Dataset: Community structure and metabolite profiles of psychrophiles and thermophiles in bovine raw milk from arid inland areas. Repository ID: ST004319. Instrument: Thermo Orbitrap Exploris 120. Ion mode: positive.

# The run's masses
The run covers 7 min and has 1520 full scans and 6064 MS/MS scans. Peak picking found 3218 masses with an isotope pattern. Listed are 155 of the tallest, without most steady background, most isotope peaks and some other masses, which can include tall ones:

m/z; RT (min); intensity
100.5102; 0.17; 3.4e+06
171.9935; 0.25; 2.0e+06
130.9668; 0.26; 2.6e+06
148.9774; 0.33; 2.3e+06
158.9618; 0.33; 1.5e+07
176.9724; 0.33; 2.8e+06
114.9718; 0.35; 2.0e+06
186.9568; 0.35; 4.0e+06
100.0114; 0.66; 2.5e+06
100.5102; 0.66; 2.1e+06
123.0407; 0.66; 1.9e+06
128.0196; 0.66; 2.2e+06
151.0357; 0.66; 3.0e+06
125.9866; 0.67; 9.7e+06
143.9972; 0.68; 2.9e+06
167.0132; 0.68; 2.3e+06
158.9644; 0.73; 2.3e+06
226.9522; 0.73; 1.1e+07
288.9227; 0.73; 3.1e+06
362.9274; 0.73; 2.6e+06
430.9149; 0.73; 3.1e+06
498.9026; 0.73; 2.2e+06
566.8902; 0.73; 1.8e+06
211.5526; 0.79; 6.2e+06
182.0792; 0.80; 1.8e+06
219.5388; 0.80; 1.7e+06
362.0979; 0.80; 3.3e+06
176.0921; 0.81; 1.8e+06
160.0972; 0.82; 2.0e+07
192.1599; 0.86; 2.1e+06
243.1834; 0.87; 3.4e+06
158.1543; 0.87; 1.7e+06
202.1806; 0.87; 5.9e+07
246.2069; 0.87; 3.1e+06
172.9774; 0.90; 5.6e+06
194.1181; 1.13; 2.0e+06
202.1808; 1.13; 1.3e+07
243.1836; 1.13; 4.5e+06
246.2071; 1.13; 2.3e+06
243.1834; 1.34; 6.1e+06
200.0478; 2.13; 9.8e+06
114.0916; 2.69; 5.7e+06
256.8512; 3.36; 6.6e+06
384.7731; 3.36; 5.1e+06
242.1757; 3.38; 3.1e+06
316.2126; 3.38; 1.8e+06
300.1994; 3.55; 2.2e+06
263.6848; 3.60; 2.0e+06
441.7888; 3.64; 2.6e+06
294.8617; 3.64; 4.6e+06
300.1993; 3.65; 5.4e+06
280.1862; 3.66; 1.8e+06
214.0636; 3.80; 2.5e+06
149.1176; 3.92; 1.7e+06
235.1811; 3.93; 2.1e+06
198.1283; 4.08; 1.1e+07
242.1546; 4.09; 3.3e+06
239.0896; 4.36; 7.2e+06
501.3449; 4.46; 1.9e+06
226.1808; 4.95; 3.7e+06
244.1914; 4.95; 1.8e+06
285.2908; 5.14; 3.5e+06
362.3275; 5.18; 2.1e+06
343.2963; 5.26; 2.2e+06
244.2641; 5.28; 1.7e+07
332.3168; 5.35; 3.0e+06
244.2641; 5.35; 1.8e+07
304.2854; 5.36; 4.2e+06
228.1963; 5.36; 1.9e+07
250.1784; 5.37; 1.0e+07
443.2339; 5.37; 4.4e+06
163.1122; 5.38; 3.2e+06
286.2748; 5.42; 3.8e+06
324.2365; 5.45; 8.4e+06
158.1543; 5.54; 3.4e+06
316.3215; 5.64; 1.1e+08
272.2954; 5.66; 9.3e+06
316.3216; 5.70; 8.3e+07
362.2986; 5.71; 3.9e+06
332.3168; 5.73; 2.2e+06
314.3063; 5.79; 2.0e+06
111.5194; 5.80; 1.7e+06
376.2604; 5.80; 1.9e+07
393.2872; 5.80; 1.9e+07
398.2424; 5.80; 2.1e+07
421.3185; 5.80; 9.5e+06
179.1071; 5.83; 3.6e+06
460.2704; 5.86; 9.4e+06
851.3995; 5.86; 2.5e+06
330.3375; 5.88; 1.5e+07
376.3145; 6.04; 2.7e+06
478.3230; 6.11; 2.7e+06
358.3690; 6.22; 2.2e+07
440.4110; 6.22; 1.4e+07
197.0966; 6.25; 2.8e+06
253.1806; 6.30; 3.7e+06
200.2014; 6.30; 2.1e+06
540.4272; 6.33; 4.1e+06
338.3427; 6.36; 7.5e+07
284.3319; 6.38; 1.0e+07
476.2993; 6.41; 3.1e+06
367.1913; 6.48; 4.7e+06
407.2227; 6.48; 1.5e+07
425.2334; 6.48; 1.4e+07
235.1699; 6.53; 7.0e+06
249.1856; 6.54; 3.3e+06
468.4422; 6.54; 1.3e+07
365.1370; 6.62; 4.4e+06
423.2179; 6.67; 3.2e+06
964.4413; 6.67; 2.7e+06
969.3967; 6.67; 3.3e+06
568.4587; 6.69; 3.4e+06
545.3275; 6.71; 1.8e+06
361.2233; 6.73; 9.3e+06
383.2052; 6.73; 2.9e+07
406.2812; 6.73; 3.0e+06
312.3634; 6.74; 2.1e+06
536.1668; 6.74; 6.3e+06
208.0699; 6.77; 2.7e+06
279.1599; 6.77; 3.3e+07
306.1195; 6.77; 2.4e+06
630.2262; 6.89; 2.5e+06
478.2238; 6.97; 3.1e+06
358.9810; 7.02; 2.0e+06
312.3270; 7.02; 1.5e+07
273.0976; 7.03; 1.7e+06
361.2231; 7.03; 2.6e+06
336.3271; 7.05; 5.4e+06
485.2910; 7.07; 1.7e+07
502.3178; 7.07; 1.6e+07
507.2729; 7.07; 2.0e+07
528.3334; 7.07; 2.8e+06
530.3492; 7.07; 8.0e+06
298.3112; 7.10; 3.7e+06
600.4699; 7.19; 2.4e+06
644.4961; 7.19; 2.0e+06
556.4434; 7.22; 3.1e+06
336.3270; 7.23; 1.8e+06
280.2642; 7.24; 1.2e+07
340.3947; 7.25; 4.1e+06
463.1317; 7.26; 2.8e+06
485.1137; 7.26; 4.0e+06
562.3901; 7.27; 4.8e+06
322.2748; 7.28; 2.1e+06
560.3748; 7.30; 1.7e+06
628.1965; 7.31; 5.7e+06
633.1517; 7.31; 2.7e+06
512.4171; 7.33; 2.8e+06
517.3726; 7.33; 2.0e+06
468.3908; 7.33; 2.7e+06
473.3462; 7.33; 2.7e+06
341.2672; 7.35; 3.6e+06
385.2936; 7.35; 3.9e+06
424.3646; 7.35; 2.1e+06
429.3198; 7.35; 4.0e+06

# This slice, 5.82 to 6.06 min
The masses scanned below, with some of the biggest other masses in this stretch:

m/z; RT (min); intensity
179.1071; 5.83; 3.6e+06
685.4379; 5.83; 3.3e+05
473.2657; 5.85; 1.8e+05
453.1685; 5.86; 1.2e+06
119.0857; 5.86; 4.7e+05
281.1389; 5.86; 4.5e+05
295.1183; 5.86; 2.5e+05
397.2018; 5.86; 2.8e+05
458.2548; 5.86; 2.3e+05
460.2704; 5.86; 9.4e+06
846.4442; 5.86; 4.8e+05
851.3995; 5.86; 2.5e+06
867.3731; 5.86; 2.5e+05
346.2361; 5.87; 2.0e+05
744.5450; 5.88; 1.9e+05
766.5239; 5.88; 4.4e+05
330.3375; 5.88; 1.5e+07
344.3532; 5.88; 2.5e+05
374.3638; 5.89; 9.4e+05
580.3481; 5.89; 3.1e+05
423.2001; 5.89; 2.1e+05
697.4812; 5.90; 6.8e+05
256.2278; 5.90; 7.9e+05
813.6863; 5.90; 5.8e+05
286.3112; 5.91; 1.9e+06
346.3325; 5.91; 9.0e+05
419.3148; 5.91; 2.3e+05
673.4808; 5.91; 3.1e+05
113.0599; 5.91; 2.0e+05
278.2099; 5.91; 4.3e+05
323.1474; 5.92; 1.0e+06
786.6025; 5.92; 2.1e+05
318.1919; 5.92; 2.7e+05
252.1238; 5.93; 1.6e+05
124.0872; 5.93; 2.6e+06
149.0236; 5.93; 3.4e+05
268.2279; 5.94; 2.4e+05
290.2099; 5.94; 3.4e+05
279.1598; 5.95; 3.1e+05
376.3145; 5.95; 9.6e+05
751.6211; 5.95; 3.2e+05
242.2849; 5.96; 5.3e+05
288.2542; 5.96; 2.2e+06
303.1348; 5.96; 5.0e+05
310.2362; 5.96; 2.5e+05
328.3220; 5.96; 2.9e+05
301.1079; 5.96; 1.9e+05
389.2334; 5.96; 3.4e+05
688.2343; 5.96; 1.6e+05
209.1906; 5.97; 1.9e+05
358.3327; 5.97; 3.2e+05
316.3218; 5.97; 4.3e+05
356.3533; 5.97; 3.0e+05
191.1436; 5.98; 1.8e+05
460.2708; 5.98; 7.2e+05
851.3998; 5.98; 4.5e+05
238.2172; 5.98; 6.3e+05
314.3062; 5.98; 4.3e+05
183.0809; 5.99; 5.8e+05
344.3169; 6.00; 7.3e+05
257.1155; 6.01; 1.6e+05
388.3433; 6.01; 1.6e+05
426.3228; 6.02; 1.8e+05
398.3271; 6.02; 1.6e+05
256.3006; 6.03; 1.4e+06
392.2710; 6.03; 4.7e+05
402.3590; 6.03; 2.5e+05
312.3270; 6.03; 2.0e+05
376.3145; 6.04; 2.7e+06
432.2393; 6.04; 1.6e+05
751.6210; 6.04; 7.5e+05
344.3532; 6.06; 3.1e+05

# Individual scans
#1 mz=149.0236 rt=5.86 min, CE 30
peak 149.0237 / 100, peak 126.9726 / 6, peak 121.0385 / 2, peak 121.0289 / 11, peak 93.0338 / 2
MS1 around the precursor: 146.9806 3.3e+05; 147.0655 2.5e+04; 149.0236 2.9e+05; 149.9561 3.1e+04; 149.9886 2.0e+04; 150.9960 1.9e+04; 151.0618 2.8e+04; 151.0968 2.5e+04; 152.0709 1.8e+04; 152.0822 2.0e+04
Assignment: The ion is C8H5O3+. Confidence 1.00.
Peaks: 93.0338 = C6H5O+; 121.0289 = C7H5O2+; 149.0237 = precursor

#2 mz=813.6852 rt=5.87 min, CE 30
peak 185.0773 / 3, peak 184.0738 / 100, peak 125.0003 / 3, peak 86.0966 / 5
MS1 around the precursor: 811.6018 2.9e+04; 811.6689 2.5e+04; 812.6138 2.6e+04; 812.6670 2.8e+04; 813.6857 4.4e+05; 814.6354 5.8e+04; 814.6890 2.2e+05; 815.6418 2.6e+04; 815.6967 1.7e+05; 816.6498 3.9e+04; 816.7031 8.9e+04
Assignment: [M+H]+ of SM 42:2;O2, C47H93N2O6P. Confidence 0.98.
Peaks: 86.0966 = C5H12N+; 184.0738 = C5H15NO4P+

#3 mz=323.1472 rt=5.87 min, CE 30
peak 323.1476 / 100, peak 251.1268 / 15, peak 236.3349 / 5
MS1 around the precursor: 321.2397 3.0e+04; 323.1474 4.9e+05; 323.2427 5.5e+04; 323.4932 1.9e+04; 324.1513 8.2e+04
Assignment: The ion is C15H24NaO6+. This scan alone may not settle the call. Confidence 0.93.
Peaks: 251.1268 = C12H20NaO4+; 323.1476 = precursor

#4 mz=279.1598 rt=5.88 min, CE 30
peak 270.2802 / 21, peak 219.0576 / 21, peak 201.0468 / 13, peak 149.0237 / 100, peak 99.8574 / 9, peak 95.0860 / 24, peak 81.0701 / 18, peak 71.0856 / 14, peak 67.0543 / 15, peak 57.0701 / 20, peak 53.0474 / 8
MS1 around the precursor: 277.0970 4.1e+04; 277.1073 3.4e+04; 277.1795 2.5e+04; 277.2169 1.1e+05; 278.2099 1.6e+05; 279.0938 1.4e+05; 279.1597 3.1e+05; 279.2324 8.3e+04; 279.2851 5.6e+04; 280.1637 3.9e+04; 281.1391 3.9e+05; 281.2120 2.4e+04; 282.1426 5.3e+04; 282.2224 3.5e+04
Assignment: Ion C16H23O4+, likely [M+H]+ of C16H22O4; structure open. Confidence 0.74. Likely class: Benzene and substituted derivatives.
Peaks: 57.0701 = C4H9+; 67.0543 = C5H7+; 71.0856 = C5H11+; 81.0701 = C6H9+; 95.0860 = C7H11+; 149.0237 = C8H5O3+
Possible structures for C16H22O4 [M+H]+ (probability): 0.20 Octyl hydrogen phthalate, CCCCCCCCOC(=O)c1ccccc1C(=O)O; 0.05 Diisobutyl phthalate, CC(C)COC(=O)c1ccccc1C(=O)OCC(C)C; 0.04 MEHP, CCCCC(CC)COC(=O)c1ccccc1C(=O)O; 0.04 Dibutyl phthalate, CCCCOC(=O)c1ccccc1C(=O)OCCCC; 0.67 not listed

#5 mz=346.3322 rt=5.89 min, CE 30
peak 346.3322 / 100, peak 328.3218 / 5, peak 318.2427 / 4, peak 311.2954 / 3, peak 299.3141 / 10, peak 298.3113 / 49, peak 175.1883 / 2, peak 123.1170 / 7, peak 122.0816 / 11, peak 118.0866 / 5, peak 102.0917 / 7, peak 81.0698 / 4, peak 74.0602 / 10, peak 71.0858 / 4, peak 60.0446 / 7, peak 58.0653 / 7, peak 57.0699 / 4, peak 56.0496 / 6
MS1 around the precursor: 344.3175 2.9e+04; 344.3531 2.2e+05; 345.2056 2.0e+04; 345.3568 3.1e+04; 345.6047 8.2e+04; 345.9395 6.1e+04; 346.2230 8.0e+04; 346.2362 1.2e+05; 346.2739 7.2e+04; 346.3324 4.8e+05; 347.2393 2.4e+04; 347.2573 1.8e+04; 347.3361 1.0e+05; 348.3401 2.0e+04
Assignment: [M+H]+ of C20H43NO3; a weak lead is N,N-bis(2-hydroxyethyl)hexadecan-1-amine oxide, CCCCCCCCCCCCCCCC[N+]([O-])(CCO)CCO or something close to it. Confidence 0.58. Likely class: Organonitrogen compounds.
Peaks: 56.0496 = C3H6N+; 57.0699 = C4H9+; 58.0653 = C3H8N+; 60.0446 = C2H6NO+; 71.0858 = C5H11+; 74.0602 = C3H8NO+; 81.0698 = C6H9+; 102.0917 = C5H12NO+; 118.0866 = C5H12NO2+; 122.0816 = C4H12NO3+; 123.1170 = C9H15+; 298.3113 = C19H40NO+; 311.2954 = C20H39O2+; 328.3218 = C20H42NO2+; 346.3322 = precursor

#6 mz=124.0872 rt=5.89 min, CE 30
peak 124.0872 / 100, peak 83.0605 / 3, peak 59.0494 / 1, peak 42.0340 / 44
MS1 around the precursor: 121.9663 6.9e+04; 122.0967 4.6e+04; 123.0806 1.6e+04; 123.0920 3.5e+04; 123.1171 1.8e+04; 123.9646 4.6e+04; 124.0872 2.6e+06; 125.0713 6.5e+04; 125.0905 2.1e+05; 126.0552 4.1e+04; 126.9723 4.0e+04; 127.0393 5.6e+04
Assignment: Ion C6H10N3+, likely [M+H]+ of C6H9N3; structure open. Confidence 0.92.
Peaks: 42.0340 = C2H4N+; 83.0605 = C4H7N2+; 124.0872 = precursor
Possible structures for C6H9N3 [M+H]+ (probability): 0.43 2,4,6-trimethyl-1,3,5-triazine, Cc1nc(C)nc(C)n1; 0.10 3,3'-Iminobispropanenitrile, N#CCCNCCC#N; 0.03 2,5-dimethylpyrimidin-4-amine, Cc1ncc(C)c(N)n1; 0.44 not listed

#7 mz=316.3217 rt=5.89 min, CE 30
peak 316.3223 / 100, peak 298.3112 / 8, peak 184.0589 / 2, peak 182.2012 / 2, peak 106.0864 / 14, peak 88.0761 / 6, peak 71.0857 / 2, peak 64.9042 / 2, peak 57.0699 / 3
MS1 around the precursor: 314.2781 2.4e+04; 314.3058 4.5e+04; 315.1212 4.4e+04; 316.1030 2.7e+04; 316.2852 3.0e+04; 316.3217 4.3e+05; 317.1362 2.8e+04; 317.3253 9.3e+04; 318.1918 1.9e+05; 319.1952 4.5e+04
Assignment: [M+H]+ of C19H41NO2; a weak lead is 2-[2-hydroxyethyl(pentadecyl)amino]ethanol, CCCCCCCCCCCCCCCN(CCO)CCO or something close to it. Confidence 0.52.
Peaks: 57.0699 = C4H9+; 71.0857 = C5H11+; 88.0761 = C4H10NO+; 106.0864 = C4H12NO2+; 298.3112 = C19H40NO+; 316.3223 = precursor

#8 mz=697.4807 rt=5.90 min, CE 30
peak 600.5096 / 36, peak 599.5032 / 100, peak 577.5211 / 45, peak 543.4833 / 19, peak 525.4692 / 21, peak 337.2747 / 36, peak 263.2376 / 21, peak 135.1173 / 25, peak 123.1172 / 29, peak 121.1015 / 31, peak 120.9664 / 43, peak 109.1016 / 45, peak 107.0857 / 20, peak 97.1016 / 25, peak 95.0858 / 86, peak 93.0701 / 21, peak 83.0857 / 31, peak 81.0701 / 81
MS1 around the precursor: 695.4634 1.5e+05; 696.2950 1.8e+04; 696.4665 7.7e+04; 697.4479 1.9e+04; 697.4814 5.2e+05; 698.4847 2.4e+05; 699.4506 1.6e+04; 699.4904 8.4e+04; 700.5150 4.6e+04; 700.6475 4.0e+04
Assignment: The ion is C37H71NaO8P+. This ion alone may not settle the call. Confidence 0.97.
Peaks: 81.0701 = C6H9+; 83.0857 = C6H11+; 93.0701 = C7H9+; 95.0858 = C7H11+; 97.1016 = C7H13+; 107.0857 = C8H11+; 109.1016 = C8H13+; 121.1015 = C9H13+; 123.1172 = C9H15+; 135.1173 = C10H15+; 263.2376 = C18H31O+; 337.2747 = C21H37O3+; 525.4692 = C36H61O2+; 599.5032 = C37H68NaO4+

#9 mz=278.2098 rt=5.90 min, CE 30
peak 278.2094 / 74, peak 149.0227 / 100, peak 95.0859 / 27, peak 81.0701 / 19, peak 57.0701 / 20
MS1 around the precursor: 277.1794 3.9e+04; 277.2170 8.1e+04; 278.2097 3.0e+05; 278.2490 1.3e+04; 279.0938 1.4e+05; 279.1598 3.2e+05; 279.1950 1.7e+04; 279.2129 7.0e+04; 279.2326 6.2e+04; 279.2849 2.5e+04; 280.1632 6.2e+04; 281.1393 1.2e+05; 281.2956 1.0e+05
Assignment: The ion is C15H29NNaO2+. This ion alone may not settle the call.

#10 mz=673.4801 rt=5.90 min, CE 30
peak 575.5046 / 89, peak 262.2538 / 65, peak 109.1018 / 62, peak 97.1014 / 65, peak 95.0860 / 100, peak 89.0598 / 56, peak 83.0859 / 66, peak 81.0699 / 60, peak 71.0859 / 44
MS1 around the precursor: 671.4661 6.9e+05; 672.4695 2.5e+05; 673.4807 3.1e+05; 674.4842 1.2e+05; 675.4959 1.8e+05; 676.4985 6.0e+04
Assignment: Ion C37H70O8P+, likely [M+H]+ of C37H69O8P; structure open. Confidence 0.91. Likely class: Glycerophospholipids. This scan alone may not settle the call.
Peaks: 71.0859 = C5H11+; 81.0699 = C6H9+; 83.0859 = C6H11+; 95.0860 = C7H11+; 97.1014 = C7H13+; 109.1018 = C8H13+; 575.5046 = C37H67O4+

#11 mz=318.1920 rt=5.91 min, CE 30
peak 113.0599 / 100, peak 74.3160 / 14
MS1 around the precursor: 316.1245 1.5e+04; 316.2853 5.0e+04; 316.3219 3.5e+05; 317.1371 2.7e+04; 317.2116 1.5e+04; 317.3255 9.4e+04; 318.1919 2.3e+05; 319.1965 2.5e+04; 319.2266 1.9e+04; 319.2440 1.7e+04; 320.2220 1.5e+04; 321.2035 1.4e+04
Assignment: Tentative composition C15H28NO6+. This scan alone may not settle the call. Confidence 0.70.
Peaks: 113.0599 = C6H9O2+
Possible structures for C15H24O6 [M+NH4]+ (probability): 0.16 2-[2-(2-prop-2-enoyloxypropoxy)propoxy]propyl prop-2-enoate, C=CC(=O)OCC(C)OCC(C)OCC(C)OC(=O)C=C; 0.84 not listed

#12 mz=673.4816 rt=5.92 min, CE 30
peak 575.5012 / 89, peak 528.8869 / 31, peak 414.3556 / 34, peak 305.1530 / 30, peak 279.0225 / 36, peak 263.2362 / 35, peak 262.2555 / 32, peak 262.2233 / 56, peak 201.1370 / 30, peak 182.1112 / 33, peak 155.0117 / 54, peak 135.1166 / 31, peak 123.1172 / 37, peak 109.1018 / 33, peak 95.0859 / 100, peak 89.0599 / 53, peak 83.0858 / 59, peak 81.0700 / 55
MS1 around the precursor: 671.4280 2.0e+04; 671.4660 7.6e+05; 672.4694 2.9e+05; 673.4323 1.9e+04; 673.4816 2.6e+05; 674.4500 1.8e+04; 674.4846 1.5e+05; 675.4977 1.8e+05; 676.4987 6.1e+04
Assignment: Ion C37H70O8P+, likely [M+H]+ of C37H69O8P; structure open. Confidence 0.85.
Peaks: 81.0700 = C6H9+; 83.0858 = C6H11+; 95.0859 = C7H11+; 109.1018 = C8H13+; 123.1172 = C9H15+; 135.1166 = C10H15+; 155.0117 = C3H8O5P+; 305.1530 = C14H26O5P+

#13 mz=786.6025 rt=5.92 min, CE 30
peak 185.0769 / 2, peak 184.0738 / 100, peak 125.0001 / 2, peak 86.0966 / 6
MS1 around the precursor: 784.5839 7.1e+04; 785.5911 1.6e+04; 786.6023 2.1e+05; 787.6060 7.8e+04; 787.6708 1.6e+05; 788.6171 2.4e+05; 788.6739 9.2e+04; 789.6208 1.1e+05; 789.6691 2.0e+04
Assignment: Lipid: PC 36:2 (C44H84NO8P, [M+H]+).
Peaks: 86.0966 = C5H12N+; 184.0738 = C5H15NO4P+

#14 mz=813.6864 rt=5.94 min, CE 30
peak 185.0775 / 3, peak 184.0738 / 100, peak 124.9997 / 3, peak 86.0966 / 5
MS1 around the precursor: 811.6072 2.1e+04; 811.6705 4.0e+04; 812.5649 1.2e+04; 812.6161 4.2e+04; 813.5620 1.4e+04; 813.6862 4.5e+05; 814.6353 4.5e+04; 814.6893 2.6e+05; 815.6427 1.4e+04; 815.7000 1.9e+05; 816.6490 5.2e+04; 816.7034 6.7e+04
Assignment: [M+H]+ of SM 42:2;O2, C47H93N2O6P. Confidence 0.98.
Peaks: 86.0966 = C5H12N+; 184.0738 = C5H15NO4P+

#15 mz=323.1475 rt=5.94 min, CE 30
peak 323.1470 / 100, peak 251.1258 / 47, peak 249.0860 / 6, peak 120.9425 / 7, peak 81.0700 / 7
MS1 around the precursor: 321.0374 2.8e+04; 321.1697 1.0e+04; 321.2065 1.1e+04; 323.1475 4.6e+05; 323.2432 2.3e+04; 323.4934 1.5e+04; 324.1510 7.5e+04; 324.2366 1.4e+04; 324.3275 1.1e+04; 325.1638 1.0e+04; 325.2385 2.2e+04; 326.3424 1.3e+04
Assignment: Tentative composition C15H24NaO6+. Confidence 0.79.
Peaks: 81.0700 = C6H9+; 251.1258 = C12H20NaO4+; 323.1470 = precursor
Possible structures for C15H24O6 [M+Na]+ (probability): 0.15 2-[2-(2-prop-2-enoyloxypropoxy)propoxy]propyl prop-2-enoate, C=CC(=O)OCC(C)OCC(C)OCC(C)OC(=O)C=C; 0.85 not listed

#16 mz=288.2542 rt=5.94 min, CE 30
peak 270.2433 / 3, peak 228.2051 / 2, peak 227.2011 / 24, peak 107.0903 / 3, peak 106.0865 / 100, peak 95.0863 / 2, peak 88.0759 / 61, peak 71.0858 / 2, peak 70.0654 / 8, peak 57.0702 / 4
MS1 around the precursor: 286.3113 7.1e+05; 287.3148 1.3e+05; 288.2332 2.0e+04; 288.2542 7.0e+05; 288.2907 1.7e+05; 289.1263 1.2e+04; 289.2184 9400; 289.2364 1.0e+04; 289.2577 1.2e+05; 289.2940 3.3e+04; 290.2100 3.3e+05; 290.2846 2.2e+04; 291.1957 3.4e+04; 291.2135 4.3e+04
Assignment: [M+H]+ of Lauryl diethanolamide (C16H33NO3); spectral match. CCCCCCCCCCCC(=O)N(CCO)CCO The spectrum does not place double bonds or branches. Compound class: Lipids and lipid-like molecules > Fatty Acyls.
Peaks: 57.0702 = C4H9+; 70.0654 = C4H8N+; 71.0858 = C5H11+; 88.0759 = C4H10NO+; 95.0863 = C7H11+; 106.0865 = C4H12NO2+; 227.2011 = C14H27O2+; 270.2433 = C16H32NO2+

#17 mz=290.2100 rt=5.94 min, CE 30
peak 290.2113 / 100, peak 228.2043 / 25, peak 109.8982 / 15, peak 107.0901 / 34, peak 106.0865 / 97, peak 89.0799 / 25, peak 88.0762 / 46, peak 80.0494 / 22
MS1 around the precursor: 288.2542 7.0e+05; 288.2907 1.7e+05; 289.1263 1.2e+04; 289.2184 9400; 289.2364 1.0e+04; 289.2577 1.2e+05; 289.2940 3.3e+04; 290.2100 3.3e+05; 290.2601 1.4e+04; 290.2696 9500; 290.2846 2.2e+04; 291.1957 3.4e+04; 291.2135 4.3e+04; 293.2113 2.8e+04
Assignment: The ion is C16H29NNaO2+. This ion alone may not settle the call. Confidence 0.96.
Peaks: 80.0494 = C5H6N+; 88.0762 = C4H10NO+; 106.0865 = C4H12NO2+; 290.2113 = precursor

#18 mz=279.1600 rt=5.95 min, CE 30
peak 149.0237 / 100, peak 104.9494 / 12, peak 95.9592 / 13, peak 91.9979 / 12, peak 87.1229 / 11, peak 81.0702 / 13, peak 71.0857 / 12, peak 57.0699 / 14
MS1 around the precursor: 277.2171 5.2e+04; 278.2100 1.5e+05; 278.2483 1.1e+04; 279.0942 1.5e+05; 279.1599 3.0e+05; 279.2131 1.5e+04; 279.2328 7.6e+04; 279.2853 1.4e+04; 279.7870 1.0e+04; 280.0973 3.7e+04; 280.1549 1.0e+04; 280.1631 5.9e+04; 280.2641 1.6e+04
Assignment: Ion C16H23O4+, likely [M+H]+ of C16H22O4; structure open. Confidence 0.94. Likely class: Benzene and substituted derivatives.
Peaks: 57.0699 = C4H9+; 71.0857 = C5H11+; 81.0702 = C6H9+; 149.0237 = C8H5O3+

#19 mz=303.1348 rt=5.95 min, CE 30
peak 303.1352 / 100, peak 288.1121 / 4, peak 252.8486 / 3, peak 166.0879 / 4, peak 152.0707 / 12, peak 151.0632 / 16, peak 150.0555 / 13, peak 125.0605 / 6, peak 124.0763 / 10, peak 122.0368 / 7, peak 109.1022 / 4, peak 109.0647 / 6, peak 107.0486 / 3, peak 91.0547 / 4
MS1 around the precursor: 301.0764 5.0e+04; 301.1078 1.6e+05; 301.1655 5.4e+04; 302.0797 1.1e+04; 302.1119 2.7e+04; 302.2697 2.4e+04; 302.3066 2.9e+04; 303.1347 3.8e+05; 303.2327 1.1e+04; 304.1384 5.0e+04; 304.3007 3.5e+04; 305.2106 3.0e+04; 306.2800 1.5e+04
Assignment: The ion is C16H19N2O4+. Confidence 0.99.
Peaks: 91.0547 = C7H7+; 107.0486 = C7H7O+; 109.0647 = C7H9O+; 109.1022 = C8H13+; 122.0368 = C7H6O2+•; 124.0763 = C7H10NO+; 125.0605 = C7H9O2+; 150.0555 = C8H8NO2+; 151.0632 = C8H9NO2+•; 152.0707 = C8H10NO2+; 288.1121 = C15H16N2O4+•; 303.1352 = precursor

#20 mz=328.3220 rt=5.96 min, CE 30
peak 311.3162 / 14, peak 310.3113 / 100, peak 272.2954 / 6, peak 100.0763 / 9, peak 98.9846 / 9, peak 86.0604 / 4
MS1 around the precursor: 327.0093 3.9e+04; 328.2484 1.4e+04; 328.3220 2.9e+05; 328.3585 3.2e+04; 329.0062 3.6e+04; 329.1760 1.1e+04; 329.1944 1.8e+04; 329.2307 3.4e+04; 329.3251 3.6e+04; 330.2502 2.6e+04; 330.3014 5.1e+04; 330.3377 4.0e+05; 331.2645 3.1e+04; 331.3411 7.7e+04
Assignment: Ion C20H42NO2+, likely [M+H]+ of C20H41NO2; structure open. Confidence 0.87.
Peaks: 86.0604 = C4H8NO+; 100.0763 = C5H10NO+; 272.2954 = C17H38NO+; 310.3113 = C20H40NO+

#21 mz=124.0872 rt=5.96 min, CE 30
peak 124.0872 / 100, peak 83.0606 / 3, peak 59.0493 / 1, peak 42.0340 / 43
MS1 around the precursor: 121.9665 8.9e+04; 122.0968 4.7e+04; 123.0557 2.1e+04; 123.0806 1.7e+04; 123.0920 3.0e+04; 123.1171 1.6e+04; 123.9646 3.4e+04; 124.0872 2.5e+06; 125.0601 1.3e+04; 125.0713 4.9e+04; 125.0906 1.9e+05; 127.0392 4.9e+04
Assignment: Ion C6H10N3+, likely [M+H]+ of C6H9N3; structure open. Confidence 0.92.
Peaks: 42.0340 = C2H4N+; 83.0606 = C4H7N2+; 124.0872 = precursor
Possible structures for C6H9N3 [M+H]+ (probability): 0.43 2,4,6-trimethyl-1,3,5-triazine, Cc1nc(C)nc(C)n1; 0.10 3,3'-Iminobispropanenitrile, N#CCCNCCC#N; 0.03 2,5-dimethylpyrimidin-4-amine, Cc1ncc(C)c(N)n1; 0.44 not listed

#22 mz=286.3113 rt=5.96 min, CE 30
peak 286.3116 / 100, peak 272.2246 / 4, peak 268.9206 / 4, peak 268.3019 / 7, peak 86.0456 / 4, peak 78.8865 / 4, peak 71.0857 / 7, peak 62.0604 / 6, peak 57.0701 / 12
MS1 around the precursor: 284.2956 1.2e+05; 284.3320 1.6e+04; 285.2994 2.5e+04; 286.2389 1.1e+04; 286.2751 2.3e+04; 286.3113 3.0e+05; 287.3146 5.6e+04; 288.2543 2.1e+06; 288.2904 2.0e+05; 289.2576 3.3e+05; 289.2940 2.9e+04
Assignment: Ion C18H40NO+, likely [M+H]+ of C18H39NO; structure open. Confidence 0.95. Likely class: Organonitrogen compounds.
Peaks: 57.0701 = C4H9+; 62.0604 = C2H8NO+; 71.0857 = C5H11+; 286.3116 = precursor

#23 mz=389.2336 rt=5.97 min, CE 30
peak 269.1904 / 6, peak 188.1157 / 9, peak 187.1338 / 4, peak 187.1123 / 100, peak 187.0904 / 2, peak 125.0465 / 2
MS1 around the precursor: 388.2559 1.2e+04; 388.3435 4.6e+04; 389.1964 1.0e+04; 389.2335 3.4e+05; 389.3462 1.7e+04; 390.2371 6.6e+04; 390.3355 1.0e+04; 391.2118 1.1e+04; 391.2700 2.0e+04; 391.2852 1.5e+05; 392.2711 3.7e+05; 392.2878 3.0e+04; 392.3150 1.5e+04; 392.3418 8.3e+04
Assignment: Ion C23H33O5+, likely [M+H]+ of C23H32O5; structure open. Confidence 0.98.
Peaks: 187.1123 = C13H15O+; 269.1904 = C19H25O+
Possible structures for C23H32O5 [M+H]+ (probability): 0.06 CC(C)c1ccc2c(c1)C(=O)CC1C(C)(C(=O)OCC(O)CO)CCCC21C (in silico); 0.04 CC(C)c1ccc2c(c1)C(=O)CC1C(C)(C(=O)OC(CO)CO)CCCC21C (in silico); 0.90 not listed

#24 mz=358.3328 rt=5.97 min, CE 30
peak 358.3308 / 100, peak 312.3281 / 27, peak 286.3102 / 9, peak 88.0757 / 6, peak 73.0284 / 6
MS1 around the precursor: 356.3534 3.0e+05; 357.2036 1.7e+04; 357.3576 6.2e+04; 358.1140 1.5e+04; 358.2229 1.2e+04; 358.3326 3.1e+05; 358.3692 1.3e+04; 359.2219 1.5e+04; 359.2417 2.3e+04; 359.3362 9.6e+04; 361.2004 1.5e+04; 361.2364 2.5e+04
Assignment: The ion is C21H44NO3+.

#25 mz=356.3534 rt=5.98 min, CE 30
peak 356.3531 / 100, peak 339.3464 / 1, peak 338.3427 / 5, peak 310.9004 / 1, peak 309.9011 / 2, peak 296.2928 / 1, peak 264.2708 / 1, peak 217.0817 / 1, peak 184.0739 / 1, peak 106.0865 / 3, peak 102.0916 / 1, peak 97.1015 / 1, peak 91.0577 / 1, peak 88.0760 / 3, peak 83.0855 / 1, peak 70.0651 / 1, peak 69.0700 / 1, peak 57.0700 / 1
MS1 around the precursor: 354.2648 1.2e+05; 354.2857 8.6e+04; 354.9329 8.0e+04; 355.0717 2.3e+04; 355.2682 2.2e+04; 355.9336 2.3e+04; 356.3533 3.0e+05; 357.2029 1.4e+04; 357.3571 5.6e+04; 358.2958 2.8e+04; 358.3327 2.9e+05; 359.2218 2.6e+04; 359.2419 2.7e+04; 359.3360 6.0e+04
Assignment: The ion is C22H46NO2+. Confidence 0.94.
Peaks: 57.0700 = C4H9+; 69.0700 = C5H9+; 70.0651 = C4H8N+; 83.0855 = C6H11+; 88.0760 = C4H10NO+; 97.1015 = C7H13+; 102.0916 = C5H12NO+; 106.0865 = C4H12NO2+; 338.3427 = C22H44NO+; 356.3531 = precursor
Possible structures for C22H45NO2 [M+H]+ (probability): 0.17 n-oleyldiethanolamine, CCCCCCCCC=CCCCCCCCCN(CCO)CCO; 0.03 2-[2-hydroxyethyl-[(E)-octadec-13-enyl]amino]ethanol, CCCCC=CCCCCCCCCCCCCN(CCO)CCO; 0.80 not listed

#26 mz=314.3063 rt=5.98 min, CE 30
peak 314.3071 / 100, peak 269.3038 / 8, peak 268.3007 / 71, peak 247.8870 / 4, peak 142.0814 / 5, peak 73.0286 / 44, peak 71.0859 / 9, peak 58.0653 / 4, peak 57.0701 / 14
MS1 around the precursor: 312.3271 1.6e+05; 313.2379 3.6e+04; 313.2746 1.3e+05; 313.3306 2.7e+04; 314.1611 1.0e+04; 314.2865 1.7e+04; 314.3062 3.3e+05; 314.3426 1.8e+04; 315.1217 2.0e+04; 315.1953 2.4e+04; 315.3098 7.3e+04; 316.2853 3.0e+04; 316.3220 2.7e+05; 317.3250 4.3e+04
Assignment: Ion C19H40NO2+, likely [M+H]+ of C19H39NO2; structure open. Confidence 0.75.
Peaks: 57.0701 = C4H9+; 58.0653 = C3H8N+; 71.0859 = C5H11+; 73.0286 = C3H5O2+; 268.3007 = C18H38N+; 314.3071 = precursor

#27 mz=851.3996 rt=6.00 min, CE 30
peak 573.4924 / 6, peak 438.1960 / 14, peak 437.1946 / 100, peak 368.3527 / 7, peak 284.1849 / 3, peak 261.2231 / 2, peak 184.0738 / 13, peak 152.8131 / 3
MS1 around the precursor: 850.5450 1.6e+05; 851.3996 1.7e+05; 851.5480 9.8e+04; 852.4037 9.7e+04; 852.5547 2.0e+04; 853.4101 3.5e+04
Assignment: Tentative composition C48H60NaO12+. Confidence 0.73.
Peaks: 437.1946 = C24H30NaO6+

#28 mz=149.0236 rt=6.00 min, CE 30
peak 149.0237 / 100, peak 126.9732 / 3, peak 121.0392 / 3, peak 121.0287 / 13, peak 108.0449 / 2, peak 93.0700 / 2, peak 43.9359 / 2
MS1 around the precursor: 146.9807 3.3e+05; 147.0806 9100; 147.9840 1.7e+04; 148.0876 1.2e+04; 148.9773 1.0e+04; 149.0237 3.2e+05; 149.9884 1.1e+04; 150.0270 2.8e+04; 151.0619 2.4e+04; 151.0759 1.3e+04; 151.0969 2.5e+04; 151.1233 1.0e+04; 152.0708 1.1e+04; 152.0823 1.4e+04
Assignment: Tentative composition C8H5O3+. Possibly formed in the source. Confidence 0.82.
Peaks: 121.0287 = C7H5O2+; 149.0237 = precursor

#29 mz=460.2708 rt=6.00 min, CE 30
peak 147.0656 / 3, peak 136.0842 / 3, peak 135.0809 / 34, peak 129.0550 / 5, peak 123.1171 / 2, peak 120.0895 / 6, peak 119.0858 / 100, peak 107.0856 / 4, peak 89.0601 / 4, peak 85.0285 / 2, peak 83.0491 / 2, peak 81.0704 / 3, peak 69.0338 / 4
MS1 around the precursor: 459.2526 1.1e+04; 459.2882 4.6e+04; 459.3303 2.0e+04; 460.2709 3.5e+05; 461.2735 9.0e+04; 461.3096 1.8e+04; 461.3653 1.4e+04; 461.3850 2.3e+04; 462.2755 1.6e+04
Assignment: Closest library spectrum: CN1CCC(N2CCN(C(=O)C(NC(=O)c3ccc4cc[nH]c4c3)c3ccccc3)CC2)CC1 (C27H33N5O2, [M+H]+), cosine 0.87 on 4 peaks; too weak to name it. Tentative formulas, best first: C26H38NO6+ 0.85. If C26H38NO6+: peaks explained: 135.0809 C9H11O+, 129.0550 C6H9O3+, 119.0858 C9H11+, 107.0856 C8H11+, 69.0338 C4H5O+.

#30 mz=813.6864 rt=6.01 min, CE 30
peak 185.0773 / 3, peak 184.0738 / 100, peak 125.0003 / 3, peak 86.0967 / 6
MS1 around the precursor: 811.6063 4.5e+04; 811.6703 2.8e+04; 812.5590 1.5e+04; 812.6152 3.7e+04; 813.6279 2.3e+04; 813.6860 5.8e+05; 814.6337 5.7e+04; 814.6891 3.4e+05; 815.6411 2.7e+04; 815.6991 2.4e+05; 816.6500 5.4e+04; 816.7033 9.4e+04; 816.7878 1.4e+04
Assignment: [M+H]+ of SM 42:2;O2, C47H93N2O6P (rule-based lipid annotation).
Peaks: 86.0967 = C5H12N+; 184.0738 = C5H15NO4P+

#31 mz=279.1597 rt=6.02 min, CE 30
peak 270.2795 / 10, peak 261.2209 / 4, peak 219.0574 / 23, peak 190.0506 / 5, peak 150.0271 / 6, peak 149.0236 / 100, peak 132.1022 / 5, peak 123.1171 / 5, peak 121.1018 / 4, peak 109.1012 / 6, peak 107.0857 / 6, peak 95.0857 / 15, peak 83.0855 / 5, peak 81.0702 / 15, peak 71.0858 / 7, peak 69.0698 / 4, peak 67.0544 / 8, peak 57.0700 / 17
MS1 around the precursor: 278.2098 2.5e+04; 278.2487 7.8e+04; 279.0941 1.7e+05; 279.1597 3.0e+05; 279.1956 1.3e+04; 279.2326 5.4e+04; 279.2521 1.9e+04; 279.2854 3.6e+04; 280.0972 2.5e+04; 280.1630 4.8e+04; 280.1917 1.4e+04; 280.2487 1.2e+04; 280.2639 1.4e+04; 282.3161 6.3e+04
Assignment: [M+H]+ of C16H22O4; a weak lead is Dibutyl phthalate, CCCCOC(=O)c1ccccc1C(=O)OCCCC or something close to it. Confidence 0.55. Likely class: Benzene and substituted derivatives.
Peaks: 57.0700 = C4H9+; 67.0544 = C5H7+; 71.0858 = C5H11+; 81.0702 = C6H9+; 83.0855 = C6H11+; 95.0857 = C7H11+; 107.0857 = C8H11+; 109.1012 = C8H13+; 123.1171 = C9H15+; 149.0236 = C8H5O3+
Possible structures for C16H22O4 [M+H]+ (probability): 0.10 Dibutyl phthalate, CCCCOC(=O)c1ccccc1C(=O)OCCCC; 0.90 not listed

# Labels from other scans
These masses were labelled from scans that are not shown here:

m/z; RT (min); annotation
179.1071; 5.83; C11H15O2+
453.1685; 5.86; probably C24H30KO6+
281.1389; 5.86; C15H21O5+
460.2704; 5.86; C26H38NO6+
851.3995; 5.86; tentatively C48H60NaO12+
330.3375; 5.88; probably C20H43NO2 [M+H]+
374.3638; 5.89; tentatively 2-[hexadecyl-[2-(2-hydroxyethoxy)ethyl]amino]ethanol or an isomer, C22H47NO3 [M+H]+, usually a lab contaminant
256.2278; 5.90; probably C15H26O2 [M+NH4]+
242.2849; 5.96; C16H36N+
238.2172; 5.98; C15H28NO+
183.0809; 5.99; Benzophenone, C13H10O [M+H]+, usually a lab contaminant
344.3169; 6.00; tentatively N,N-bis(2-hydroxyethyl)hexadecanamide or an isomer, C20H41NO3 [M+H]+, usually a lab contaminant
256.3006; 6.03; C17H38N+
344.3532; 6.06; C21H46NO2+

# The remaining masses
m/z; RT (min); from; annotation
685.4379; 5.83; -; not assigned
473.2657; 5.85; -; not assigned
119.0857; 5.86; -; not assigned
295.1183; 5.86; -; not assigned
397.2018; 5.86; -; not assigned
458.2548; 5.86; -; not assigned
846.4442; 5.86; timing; probably [M+NH4]+ of the molecule that gives 851.3995 (tentatively C48H60O12)
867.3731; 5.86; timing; probably [M+K]+ of the molecule that gives 851.3995 (tentatively C48H60O12)
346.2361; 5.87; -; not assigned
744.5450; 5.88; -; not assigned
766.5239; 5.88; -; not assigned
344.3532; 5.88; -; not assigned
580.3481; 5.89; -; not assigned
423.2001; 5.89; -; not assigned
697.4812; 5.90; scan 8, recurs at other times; probably C37H71NaO8P+ (perhaps background, or a peak's tail)
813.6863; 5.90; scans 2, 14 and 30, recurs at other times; SM 42:2;O2, C47H93N2O6P [M+H]+ (perhaps background, or a peak's tail)
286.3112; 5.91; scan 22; probably C18H39NO [M+H]+
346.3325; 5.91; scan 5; tentatively N,N-bis(2-hydroxyethyl)hexadecan-1-amine oxide or an isomer, C20H43NO3 [M+H]+, usually a lab contaminant
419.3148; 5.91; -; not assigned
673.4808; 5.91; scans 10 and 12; probably C37H69O8P [M+H]+
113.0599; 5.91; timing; probably an in-source fragment of the molecule that gives 318.1919 (tentatively C15H28NO6+)
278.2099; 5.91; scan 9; probably C15H29NNaO2+
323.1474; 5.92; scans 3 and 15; probably C15H24NaO6+
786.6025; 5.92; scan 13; PC 36:2, C44H84NO8P [M+H]+
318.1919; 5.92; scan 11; tentatively C15H28NO6+
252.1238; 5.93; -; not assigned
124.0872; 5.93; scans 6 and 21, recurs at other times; probably C6H9N3 [M+H]+ (perhaps background, or a peak's tail)
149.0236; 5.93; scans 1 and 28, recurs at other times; C8H5O3+ (perhaps background, or a peak's tail)
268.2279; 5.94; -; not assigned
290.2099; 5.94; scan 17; probably C16H29NNaO2+
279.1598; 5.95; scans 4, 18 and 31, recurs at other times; tentatively Dibutyl phthalate or an isomer, C16H22O4 [M+H]+, usually a lab contaminant (perhaps background, or a peak's tail)
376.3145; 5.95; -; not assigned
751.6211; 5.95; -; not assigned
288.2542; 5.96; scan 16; putatively Lauryl diethanolamide or an isomer, C16H33NO3 [M+H]+, usually a lab contaminant
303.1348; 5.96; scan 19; C16H19N2O4+
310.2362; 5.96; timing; probably [M+Na]+ of the molecule that gives 288.2542 (putatively Lauryl diethanolamide or an isomer), usually a lab contaminant
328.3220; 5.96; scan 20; probably C20H41NO2 [M+H]+
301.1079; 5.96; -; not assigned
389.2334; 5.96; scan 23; probably C23H32O5 [M+H]+
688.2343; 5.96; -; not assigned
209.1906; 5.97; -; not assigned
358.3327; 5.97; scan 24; probably C21H44NO3+
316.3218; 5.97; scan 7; tentatively 2-[2-hydroxyethyl(pentadecyl)amino]ethanol or an isomer, C19H41NO2 [M+H]+, usually a lab contaminant
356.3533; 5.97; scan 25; C22H46NO2+
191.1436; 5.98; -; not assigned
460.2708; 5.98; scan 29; not assigned
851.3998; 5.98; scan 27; tentatively C48H60NaO12+
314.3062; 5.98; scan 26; probably C19H39NO2 [M+H]+
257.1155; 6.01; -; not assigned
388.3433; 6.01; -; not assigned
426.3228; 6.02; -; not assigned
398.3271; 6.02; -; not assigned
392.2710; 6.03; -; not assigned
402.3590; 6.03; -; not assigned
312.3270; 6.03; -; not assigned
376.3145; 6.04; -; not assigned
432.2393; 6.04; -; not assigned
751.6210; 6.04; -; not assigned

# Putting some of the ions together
- At 5.86 min, 3 masses probably come from one molecule, C48H60O12: 851.3995 [M+Na]+, 846.4442 [M+NH4]+ and 867.3731 [M+K]+.
- At 5.96 min, 2 masses probably come from one molecule, putatively Lauryl diethanolamide or an isomer (C16H33NO3), usually a lab contaminant: 288.2542 [M+H]+ and 310.2362 [M+Na]+.